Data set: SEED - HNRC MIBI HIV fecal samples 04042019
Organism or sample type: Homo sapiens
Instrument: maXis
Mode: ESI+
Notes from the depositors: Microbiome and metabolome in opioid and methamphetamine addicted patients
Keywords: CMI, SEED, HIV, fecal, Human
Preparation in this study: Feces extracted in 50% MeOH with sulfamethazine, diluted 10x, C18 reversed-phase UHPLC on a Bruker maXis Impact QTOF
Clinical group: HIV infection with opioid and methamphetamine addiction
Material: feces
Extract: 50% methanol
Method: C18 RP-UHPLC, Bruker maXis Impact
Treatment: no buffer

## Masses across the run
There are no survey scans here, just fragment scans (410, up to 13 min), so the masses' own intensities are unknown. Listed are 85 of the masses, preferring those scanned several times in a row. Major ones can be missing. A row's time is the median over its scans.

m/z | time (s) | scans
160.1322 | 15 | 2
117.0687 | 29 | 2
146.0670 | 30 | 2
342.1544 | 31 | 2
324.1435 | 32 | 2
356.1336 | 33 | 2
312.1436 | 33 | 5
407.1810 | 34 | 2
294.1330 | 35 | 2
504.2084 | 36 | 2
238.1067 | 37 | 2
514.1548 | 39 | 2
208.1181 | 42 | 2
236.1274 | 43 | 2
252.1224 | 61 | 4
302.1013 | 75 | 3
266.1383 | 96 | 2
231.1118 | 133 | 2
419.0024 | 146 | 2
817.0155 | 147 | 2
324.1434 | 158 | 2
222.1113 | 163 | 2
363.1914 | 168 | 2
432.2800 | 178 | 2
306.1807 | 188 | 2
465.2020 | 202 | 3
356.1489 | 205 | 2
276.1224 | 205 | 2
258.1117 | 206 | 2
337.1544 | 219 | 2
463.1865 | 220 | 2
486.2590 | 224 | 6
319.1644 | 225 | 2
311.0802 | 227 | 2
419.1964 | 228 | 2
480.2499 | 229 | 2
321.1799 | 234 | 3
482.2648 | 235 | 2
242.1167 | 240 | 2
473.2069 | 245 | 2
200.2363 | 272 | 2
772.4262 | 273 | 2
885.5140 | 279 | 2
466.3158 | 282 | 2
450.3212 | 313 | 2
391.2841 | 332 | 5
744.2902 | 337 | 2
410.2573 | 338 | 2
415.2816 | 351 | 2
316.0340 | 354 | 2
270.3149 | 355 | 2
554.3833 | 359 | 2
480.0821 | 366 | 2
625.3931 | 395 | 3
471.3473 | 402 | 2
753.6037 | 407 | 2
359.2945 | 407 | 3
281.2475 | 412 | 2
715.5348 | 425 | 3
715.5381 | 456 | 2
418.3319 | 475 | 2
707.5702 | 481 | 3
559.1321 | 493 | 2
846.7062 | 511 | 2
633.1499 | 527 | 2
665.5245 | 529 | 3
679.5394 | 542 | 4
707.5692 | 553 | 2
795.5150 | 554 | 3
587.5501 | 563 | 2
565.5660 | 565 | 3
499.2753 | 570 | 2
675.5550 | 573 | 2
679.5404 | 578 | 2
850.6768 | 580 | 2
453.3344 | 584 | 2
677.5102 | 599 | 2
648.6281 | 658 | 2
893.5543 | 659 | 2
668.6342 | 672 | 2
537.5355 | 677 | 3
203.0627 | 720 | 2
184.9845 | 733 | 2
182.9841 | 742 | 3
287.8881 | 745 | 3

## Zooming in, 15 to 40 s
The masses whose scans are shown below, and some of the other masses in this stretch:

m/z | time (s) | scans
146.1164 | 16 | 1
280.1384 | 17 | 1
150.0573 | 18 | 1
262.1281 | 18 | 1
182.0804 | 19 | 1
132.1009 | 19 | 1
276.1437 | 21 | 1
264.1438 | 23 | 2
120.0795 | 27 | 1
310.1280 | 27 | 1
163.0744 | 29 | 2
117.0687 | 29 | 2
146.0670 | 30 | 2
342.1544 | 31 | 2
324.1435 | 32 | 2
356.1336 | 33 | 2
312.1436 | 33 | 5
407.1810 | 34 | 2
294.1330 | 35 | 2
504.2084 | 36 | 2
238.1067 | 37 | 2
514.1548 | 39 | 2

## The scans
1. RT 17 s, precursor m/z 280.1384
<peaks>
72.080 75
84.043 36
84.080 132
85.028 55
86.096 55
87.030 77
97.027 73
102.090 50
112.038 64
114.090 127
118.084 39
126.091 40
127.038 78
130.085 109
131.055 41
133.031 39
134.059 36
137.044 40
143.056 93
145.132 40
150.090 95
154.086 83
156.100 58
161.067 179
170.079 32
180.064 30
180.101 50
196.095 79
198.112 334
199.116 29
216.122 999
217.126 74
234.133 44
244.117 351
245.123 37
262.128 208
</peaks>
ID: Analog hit: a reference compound | CC(C)(C)C(N)C(=O)OCC(=O)C(O)C(O)C(O)CO | [M+H]+ | delta -14.0157 | -CH2. Likely C11H21NO7, observed as [M+H]+. The link is tentative.
Peaks:
262.128 = C11H20NO6+ (loss of H2O)
244.117 = C11H18NO5+ (loss of 2 H2O)
234.133 = C10H20NO5+ (loss of CH2O2)
216.122 = C10H18NO4+ (loss of CH2O2 + H2O)
198.112 = C10H16NO3+
196.095 = C10H14NO3+
156.100 = C8H14NO2+ (loss of C3H8O5)
154.086 = C8H12NO2+
150.090 = C9H12NO+
130.085 = C6H12NO2+ (loss of C5H10O5)
118.084 = C5H12NO2+ (loss of C6H10O5)
114.090 = C6H12NO+ (loss of C5H10O6)
102.090 = C5H12NO+ (loss of C6H10O6)
97.027 = C5H5O2+
86.096 = C5H12N+ (loss of C6H10O7)
85.028 = C4H5O2+ (loss of C7H17NO5)
84.080 = C5H10N+ (loss of C6H12O7)
72.080 = C4H10N+

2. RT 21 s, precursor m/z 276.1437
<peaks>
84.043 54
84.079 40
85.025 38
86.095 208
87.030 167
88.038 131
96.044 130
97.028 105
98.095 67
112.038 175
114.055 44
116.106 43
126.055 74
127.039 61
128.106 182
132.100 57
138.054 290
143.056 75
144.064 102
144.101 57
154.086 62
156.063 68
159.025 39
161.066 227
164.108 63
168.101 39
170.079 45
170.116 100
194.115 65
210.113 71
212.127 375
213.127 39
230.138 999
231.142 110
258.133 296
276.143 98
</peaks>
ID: Composition C12H22NO6+; not identified further. (p = 1.00).
Peaks:
276.143 = C12H22NO6+ precursor
258.133 = C12H20NO5+ (loss of H2O)
230.138 = C11H20NO4+ (loss of CH2O2)
212.127 = C11H18NO3+ (loss of CH2O2 + H2O)
210.113 = C11H16NO3+
194.115 = C11H16NO2+
170.116 = C9H16NO2+ (loss of C3H6O4)
170.079 = C8H12NO3+ (loss of C4H10O3)
156.063 = C7H10NO3+ (loss of C5H12O3)
154.086 = C8H12NO2+ (loss of C4H10O4)
144.101 = C7H14NO2+ (loss of C5H8O4)
144.064 = C6H10NO3+ (loss of C6H12O3)
138.054 = C7H8NO2+
132.100 = C6H14NO2+ (loss of C6H8O4)
128.106 = C7H14NO+ (loss of C5H8O5)
127.039 = C6H7O3+ (loss of C6H15NO3)
126.055 = C6H8NO2+ (loss of C6H14O4)
116.106 = C6H14NO+ (loss of C6H8O5)
114.055 = C5H8NO2+ (loss of C7H14O4)
112.038 = C5H6NO2+ (loss of C7H16O4)
98.095 = C6H12N+ (loss of C6H10O6)
97.028 = C5H5O2+ (loss of C7H17NO4)
96.044 = C5H6NO+ (loss of C7H16O5)
88.038 = C3H6NO2+ (loss of C9H16O4)
86.095 = C5H12N+ (loss of C7H10O6)
84.079 = C5H10N+ (loss of C7H12O6)
84.043 = C4H6NO+ (loss of C8H16O5)

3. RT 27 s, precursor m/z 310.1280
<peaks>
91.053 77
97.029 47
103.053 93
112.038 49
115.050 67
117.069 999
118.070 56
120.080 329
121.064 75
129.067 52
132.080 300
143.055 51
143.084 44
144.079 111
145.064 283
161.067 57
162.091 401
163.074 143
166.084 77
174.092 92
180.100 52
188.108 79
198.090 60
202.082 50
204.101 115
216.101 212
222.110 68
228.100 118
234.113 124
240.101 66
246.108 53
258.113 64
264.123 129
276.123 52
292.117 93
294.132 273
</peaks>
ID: Composition C15H20NO6+; not identified further. (p = 0.94).
Peaks:
292.117 = C15H18NO5+ (loss of H2O)
264.123 = C14H18NO4+ (loss of CH2O2)
228.100 = C14H14NO2+
222.110 = C12H16NO3+ (loss of C3H4O3)
216.101 = C13H14NO2+ (loss of C2H6O4)
204.101 = C12H14NO2+ (loss of C3H6O4)
198.090 = C13H12NO+
180.100 = C10H14NO2+ (loss of C5H6O4)
174.092 = C11H12NO+ (loss of C4H8O5)
166.084 = C9H12NO2+ (loss of C6H8O4)
163.074 = C10H11O2+ (loss of C5H9NO4)
162.091 = C10H12NO+ (loss of C5H8O5)
145.064 = C10H9O+ (loss of C5H11NO5)
144.079 = C10H10N+ (loss of C5H10O6)
143.084 = C11H11+ (loss of C4H9NO6)
132.080 = C9H10N+ (loss of C6H10O6)
121.064 = C8H9O+ (loss of C7H11NO5)
120.080 = C8H10N+ (loss of C7H10O6)
117.069 = C9H9+ (loss of C6H11NO6)
112.038 = C5H6NO2+ (loss of C10H14O4)
103.053 = C8H7+
97.029 = C5H5O2+
91.053 = C7H7+

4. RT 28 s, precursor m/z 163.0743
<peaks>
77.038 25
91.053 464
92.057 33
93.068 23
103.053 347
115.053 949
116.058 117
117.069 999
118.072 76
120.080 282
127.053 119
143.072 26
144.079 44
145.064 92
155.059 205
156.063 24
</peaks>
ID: Neutral losses: 2 H2O to 127.053, CH2O2 to 117.069, C2H4O2 to 103.053. Candidate ion formulas, none certain: C10H11O2+, score 0.90. The first would be C10H10O2 as [M+H]+. Under C10H11O2+: peaks explained: 145.064 C10H9O+, 127.053 C10H7+, 117.069 C9H9+, 115.053 C9H7+, 103.053 C8H7+, 91.053 C7H7+.

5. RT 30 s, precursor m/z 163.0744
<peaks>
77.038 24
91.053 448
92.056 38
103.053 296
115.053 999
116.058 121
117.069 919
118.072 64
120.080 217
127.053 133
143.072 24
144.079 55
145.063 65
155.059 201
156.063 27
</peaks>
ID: Neutral losses: 2 H2O to 127.053, CH2O2 to 117.069, C2H4O2 to 103.053. Candidate ion formulas, none certain: C10H11O2+, score 0.94. The first would be C10H10O2 as [M+H]+. Under C10H11O2+: fragment formulas: 145.063 C10H9O+, 127.053 C10H7+, 117.069 C9H9+, 115.053 C9H7+, 103.053 C8H7+, 91.053 C7H7+.

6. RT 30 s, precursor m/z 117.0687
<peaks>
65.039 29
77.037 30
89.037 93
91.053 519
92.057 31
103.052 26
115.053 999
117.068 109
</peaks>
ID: Ion formula probably C9H9+.

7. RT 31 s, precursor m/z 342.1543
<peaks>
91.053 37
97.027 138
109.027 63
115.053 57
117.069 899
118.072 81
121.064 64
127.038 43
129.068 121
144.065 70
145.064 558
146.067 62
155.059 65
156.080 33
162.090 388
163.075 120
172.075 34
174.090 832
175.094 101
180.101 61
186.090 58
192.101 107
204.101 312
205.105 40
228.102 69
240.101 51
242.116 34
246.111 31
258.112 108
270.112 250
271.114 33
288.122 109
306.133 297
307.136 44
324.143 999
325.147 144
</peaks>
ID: Ion C16H24NO7+, likely [M+H]+ of C16H23NO7; structure open. (p = 0.97).
Peaks:
324.143 = C16H22NO6+ (loss of H2O)
306.133 = C16H20NO5+ (loss of 2 H2O)
288.122 = C16H18NO4+ (loss of 3 H2O)
270.112 = C16H16NO3+
258.112 = C15H16NO3+
240.101 = C15H14NO2+
228.102 = C14H14NO2+
204.101 = C12H14NO2+ (loss of C4H10O5)
192.101 = C11H14NO2+ (loss of C5H10O5)
186.090 = C12H12NO+
180.101 = C10H14NO2+ (loss of C6H10O5)
174.090 = C11H12NO+ (loss of C5H12O6)
163.075 = C10H11O2+ (loss of C6H13NO5)
162.090 = C10H12NO+ (loss of C6H12O6)
145.064 = C10H9O+ (loss of C6H15NO6)
144.065 = C6H10NO3+ (loss of C10H14O4)
129.068 = C10H9+
127.038 = C6H7O3+
121.064 = C8H9O+
117.069 = C9H9+
115.053 = C9H7+
109.027 = C6H5O2+
97.027 = C5H5O2+

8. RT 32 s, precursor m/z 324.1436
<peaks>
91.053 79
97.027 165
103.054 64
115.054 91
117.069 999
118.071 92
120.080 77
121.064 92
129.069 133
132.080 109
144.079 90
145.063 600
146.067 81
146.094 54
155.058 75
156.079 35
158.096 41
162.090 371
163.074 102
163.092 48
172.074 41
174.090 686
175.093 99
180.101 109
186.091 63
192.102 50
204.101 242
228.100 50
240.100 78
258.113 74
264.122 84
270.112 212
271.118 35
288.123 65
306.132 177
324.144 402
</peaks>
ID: Appears at about the same time as scan 7, and together they fit one molecule, C16H23NO7, as [M+H]+ there and [M+H-H2O]+ here. That would make the ion C16H22NO6+.
Peaks:
324.144 = C16H22NO6+ precursor
306.132 = C16H20NO5+ (loss of H2O)
288.123 = C16H18NO4+ (loss of 2 H2O)
270.112 = C16H16NO3+ (loss of 3 H2O)
264.122 = C14H18NO4+ (loss of C2H4O2)
240.100 = C15H14NO2+
228.100 = C14H14NO2+
204.101 = C12H14NO2+ (loss of C4H8O4)
192.102 = C11H14NO2+ (loss of C5H8O4)
186.091 = C12H12NO+ (loss of C4H10O5)
180.101 = C10H14NO2+ (loss of C6H8O4)
174.090 = C11H12NO+ (loss of C5H10O5)
172.074 = C11H10NO+ (loss of C5H12O5)
163.074 = C10H11O2+ (loss of C6H11NO4)
162.090 = C10H12NO+ (loss of C6H10O5)
158.096 = C11H12N+ (loss of C5H10O6)
146.094 = C10H12N+ (loss of C6H10O6)
145.063 = C10H9O+ (loss of C6H13NO5)
144.079 = C10H10N+ (loss of C6H12O6)
132.080 = C9H10N+ (loss of C7H12O6)
129.069 = C10H9+ (loss of C6H13NO6)
121.064 = C8H9O+
120.080 = C8H10N+
117.069 = C9H9+
115.054 = C9H7+
103.054 = C8H7+
97.027 = C5H5O2+
91.053 = C7H7+

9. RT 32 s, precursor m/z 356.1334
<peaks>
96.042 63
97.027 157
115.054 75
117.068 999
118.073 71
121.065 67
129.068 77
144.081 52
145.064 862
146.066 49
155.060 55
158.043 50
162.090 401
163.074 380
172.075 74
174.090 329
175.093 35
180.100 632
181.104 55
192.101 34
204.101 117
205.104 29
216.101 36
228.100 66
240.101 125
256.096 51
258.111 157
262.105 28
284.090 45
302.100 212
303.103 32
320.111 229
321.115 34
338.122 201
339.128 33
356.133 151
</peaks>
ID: Ion C16H22NO8+, likely [M+H]+ of C16H21NO8; structure open. (p = 0.95).
Possible structures for C16H21NO8 [M+H]+ (probability):
O=C(O)CC(CNC(=O)C1OC(O)C(O)C(O)C1O)c1ccccc1 (in silico) (0.16)
something else (0.84)
Peaks:
356.133 = C16H22NO8+ precursor
338.122 = C16H20NO7+ (loss of H2O)
320.111 = C16H18NO6+ (loss of 2 H2O)
302.100 = C16H16NO5+ (loss of 3 H2O)
284.090 = C16H14NO4+
258.111 = C15H16NO3+
256.096 = C15H14NO3+
240.101 = C15H14NO2+
228.100 = C14H14NO2+
204.101 = C12H14NO2+ (loss of C4H8O6)
180.100 = C10H14NO2+ (loss of C6H8O6)
174.090 = C11H12NO+ (loss of C5H10O7)
172.075 = C11H10NO+ (loss of C5H12O7)
163.074 = C10H11O2+ (loss of C6H11NO6)
162.090 = C10H12NO+ (loss of C6H10O7)
158.043 = C6H8NO4+ (loss of C10H14O4)
145.064 = C10H9O+
144.081 = C10H10N+
129.068 = C10H9+
121.065 = C8H9O+
117.068 = C9H9+
115.054 = C9H7+
97.027 = C5H5O2+
96.042 = C5H6NO+

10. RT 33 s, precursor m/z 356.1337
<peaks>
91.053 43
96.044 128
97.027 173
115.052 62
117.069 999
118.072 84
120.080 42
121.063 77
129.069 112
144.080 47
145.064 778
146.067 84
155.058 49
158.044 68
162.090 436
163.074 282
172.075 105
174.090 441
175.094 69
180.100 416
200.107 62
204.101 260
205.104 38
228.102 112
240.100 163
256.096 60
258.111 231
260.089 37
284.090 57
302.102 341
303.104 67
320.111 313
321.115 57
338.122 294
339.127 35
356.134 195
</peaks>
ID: Ion C16H22NO8+, likely [M+H]+ of C16H21NO8; structure open. (p = 0.95).
Possible structures for C16H21NO8 [M+H]+ (probability):
O=C(O)CC(CNC(=O)C1OC(O)C(O)C(O)C1O)c1ccccc1 (in silico) (0.16)
something else (0.84)
Peaks:
356.134 = C16H22NO8+ precursor
338.122 = C16H20NO7+ (loss of H2O)
320.111 = C16H18NO6+ (loss of 2 H2O)
302.102 = C16H16NO5+ (loss of 3 H2O)
284.090 = C16H14NO4+
258.111 = C15H16NO3+
256.096 = C15H14NO3+
240.100 = C15H14NO2+
228.102 = C14H14NO2+
204.101 = C12H14NO2+ (loss of C4H8O6)
200.107 = C13H14NO+ (loss of C3H8O7)
180.100 = C10H14NO2+ (loss of C6H8O6)
174.090 = C11H12NO+ (loss of C5H10O7)
172.075 = C11H10NO+ (loss of C5H12O7)
163.074 = C10H11O2+ (loss of C6H11NO6)
162.090 = C10H12NO+ (loss of C6H10O7)
158.044 = C6H8NO4+ (loss of C10H14O4)
145.064 = C10H9O+
144.080 = C10H10N+
129.069 = C10H9+
121.063 = C8H9O+
120.080 = C8H10N+
117.069 = C9H9+
97.027 = C5H5O2+
96.044 = C5H6NO+
91.053 = C7H7+

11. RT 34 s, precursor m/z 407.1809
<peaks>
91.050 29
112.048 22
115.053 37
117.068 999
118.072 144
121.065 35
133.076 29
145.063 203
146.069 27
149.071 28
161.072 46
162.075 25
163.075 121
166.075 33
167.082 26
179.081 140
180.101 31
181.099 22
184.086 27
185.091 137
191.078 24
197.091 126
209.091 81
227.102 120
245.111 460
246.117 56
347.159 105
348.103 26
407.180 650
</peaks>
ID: Neutral losses: C2H4O2 to 347.159. Candidate ion formulas, none certain: C20H27N2O7+, score 0.38.

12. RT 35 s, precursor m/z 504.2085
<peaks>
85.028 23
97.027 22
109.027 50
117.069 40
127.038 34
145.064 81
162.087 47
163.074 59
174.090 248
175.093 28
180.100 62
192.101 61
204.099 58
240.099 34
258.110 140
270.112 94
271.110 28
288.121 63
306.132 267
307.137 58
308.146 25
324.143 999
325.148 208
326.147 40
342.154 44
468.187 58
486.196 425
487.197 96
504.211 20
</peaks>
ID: Neutral losses: H2O to 486.196, C6H12O6 to 324.143. Candidate ion formulas, none certain: C22H34NO12+, score 0.69. Under C22H34NO12+: fragments: 486.196 C22H32NO11+, 468.187 C22H30NO10+, 342.154 C16H24NO7+, 324.143 C16H22NO6+, 306.132 C16H20NO5+, 270.112 C16H16NO3+, 258.110 C15H16NO3+, 204.099 C12H14NO2+, 192.101 C11H14NO2+, 180.100 C10H14NO2+, 174.090 C11H12NO+, 163.074 C10H11O2+, 145.064 C10H9O+, 117.069 C9H9+, 109.027 C6H5O2+.

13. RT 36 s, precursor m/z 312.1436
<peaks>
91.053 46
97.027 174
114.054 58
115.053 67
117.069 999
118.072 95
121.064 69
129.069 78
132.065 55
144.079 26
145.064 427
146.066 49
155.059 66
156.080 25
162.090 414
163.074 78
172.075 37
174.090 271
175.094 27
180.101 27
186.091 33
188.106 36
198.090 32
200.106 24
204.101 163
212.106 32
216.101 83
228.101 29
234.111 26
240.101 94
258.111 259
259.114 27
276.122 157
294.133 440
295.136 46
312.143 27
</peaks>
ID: Ion C15H22NO6+, likely [M+H]+ of C15H21NO6; structure open. (p = 0.97).
Peaks:
312.143 = C15H22NO6+ precursor
294.133 = C15H20NO5+ (loss of H2O)
276.122 = C15H18NO4+ (loss of 2 H2O)
258.111 = C15H16NO3+ (loss of 3 H2O)
240.101 = C15H14NO2+
216.101 = C13H14NO2+
204.101 = C12H14NO2+ (loss of C3H8O4)
174.090 = C11H12NO+ (loss of C4H10O5)
163.074 = C10H11O2+ (loss of C5H11NO4)
162.090 = C10H12NO+ (loss of C5H10O5)
145.064 = C10H9O+ (loss of C5H13NO5)
132.065 = C5H10NO3+ (loss of C10H12O3)
129.069 = C10H9+ (loss of C5H13NO6)
121.064 = C8H9O+ (loss of C7H13NO5)
117.069 = C9H9+ (loss of C6H13NO6)
115.053 = C9H7+ (loss of C6H15NO6)
114.054 = C5H8NO2+ (loss of C10H14O4)
97.027 = C5H5O2+
91.053 = C7H7+

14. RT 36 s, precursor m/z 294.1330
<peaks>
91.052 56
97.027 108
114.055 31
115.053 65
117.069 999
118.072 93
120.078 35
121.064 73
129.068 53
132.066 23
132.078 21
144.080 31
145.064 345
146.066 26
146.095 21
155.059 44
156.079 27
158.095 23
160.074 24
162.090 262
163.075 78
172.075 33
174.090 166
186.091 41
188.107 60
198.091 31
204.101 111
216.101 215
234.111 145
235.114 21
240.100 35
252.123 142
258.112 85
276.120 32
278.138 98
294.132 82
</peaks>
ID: Elutes with scan 13, and the two masses fit one molecule, C15H21NO6, as [M+H]+ there and [M+H-H2O]+ here. That would make the ion C15H20NO5+.
Peaks:
294.132 = C15H20NO5+ precursor
258.112 = C15H16NO3+ (loss of 2 H2O)
252.123 = C13H18NO4+ (loss of C2H2O)
234.111 = C13H16NO3+ (loss of C2H4O2)
216.101 = C13H14NO2+ (loss of C2H6O3)
204.101 = C12H14NO2+ (loss of C3H6O3)
188.107 = C12H14NO+ (loss of C3H6O4)
186.091 = C12H12NO+ (loss of C3H8O4)
174.090 = C11H12NO+ (loss of C4H8O4)
163.075 = C10H11O2+ (loss of C5H9NO3)
162.090 = C10H12NO+ (loss of C5H8O4)
145.064 = C10H9O+ (loss of C5H11NO4)
129.068 = C10H9+ (loss of C5H11NO5)
121.064 = C8H9O+ (loss of C7H11NO4)
117.069 = C9H9+ (loss of C6H11NO5)
115.053 = C9H7+ (loss of C6H13NO5)
97.027 = C5H5O2+ (loss of C10H15NO3)
91.052 = C7H7+

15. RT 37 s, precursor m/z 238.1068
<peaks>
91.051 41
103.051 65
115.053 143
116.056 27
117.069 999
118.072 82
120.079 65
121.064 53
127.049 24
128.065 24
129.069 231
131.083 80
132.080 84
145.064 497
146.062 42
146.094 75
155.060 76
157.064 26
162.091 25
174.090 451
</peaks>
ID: Ion C12H16NO4+, likely [M+H]+ of C12H15NO4; structure open. (p = 0.93).
Peaks:
174.090 = C11H12NO+ (loss of CH2O2 + H2O)
146.094 = C10H12N+ (loss of C2H4O4)
145.064 = C10H9O+ (loss of C2H7NO3)
132.080 = C9H10N+ (loss of C3H6O4)
131.083 = C10H11+ (loss of C2H5NO4)
129.069 = C10H9+ (loss of C2H7NO4)
121.064 = C8H9O+ (loss of C4H7NO3)
120.079 = C8H10N+ (loss of C4H6O4)
117.069 = C9H9+ (loss of C3H7NO4)
115.053 = C9H7+ (loss of C3H9NO4)

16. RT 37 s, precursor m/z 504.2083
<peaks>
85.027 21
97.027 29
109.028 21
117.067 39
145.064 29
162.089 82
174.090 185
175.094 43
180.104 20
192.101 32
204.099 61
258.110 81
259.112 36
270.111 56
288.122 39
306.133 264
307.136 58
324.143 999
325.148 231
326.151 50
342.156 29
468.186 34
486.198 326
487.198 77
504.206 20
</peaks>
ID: Neutral losses: H2O to 486.198, C6H12O6 to 324.143. Candidate ion formulas, none certain: C22H34NO12+, score 0.75. Under C22H34NO12+: fragments: 486.198 C22H32NO11+, 324.143 C16H22NO6+, 306.133 C16H20NO5+, 270.111 C16H16NO3+, 258.110 C15H16NO3+, 204.099 C12H14NO2+, 174.090 C11H12NO+, 162.089 C10H12NO+.

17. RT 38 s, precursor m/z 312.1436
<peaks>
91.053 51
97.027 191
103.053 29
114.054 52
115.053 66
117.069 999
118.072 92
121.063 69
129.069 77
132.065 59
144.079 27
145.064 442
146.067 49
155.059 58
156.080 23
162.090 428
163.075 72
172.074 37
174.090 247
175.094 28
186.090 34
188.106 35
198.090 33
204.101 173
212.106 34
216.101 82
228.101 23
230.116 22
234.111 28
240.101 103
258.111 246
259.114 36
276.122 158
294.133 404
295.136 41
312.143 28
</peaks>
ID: Ion C15H22NO6+, likely [M+H]+ of C15H21NO6; structure open. (p = 0.97).
Peaks:
312.143 = C15H22NO6+ precursor
294.133 = C15H20NO5+ (loss of H2O)
276.122 = C15H18NO4+ (loss of 2 H2O)
258.111 = C15H16NO3+ (loss of 3 H2O)
240.101 = C15H14NO2+
216.101 = C13H14NO2+
204.101 = C12H14NO2+ (loss of C3H8O4)
174.090 = C11H12NO+ (loss of C4H10O5)
163.075 = C10H11O2+ (loss of C5H11NO4)
162.090 = C10H12NO+ (loss of C5H10O5)
145.064 = C10H9O+ (loss of C5H13NO5)
132.065 = C5H10NO3+ (loss of C10H12O3)
129.069 = C10H9+ (loss of C5H13NO6)
121.063 = C8H9O+ (loss of C7H13NO5)
117.069 = C9H9+ (loss of C6H13NO6)
115.053 = C9H7+ (loss of C6H15NO6)
114.054 = C5H8NO2+ (loss of C10H14O4)
97.027 = C5H5O2+
91.053 = C7H7+

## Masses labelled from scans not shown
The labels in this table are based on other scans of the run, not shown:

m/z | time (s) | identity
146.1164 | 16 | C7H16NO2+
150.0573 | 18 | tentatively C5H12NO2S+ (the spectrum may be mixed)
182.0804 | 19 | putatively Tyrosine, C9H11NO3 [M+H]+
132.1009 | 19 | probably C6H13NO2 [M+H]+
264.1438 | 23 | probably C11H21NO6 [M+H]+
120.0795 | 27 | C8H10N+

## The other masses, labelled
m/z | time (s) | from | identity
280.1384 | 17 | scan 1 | probably C11H21NO7 [M+H]+
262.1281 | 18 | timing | probably [M+H-H2O]+ of the molecule that gives 280.1384 (C11H21NO7)
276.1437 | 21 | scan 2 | C12H22NO6+
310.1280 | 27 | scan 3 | C15H20NO6+
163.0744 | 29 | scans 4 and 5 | no label
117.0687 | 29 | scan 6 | tentatively C9H9+
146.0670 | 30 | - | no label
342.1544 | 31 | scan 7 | probably C16H23NO7 [M+H]+
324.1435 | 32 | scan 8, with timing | probably [M+H-H2O]+ of the molecule that gives 342.1544 (C16H23NO7)
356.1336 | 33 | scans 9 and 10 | probably C16H21NO8 [M+H]+
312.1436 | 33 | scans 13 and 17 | probably C15H21NO6 [M+H]+
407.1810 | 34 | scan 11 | no label
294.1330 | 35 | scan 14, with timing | probably [M+H-H2O]+ of the molecule that gives 312.1436 (C15H21NO6)
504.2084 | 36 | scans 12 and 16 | no label
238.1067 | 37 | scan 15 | probably C12H15NO4 [M+H]+
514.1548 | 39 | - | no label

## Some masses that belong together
- At 17 s, 2 masses probably come from one molecule, C11H21NO7: 280.1384 [M+H]+ and 262.1281 [M+H-H2O]+.
- At 31 s, 2 masses probably come from one molecule, C16H23NO7: 342.1544 [M+H]+ and 324.1435 [M+H-H2O]+.
- At 33 s, 2 masses probably come from one molecule, C15H21NO6: 312.1436 [M+H]+ and 294.1330 [M+H-H2O]+.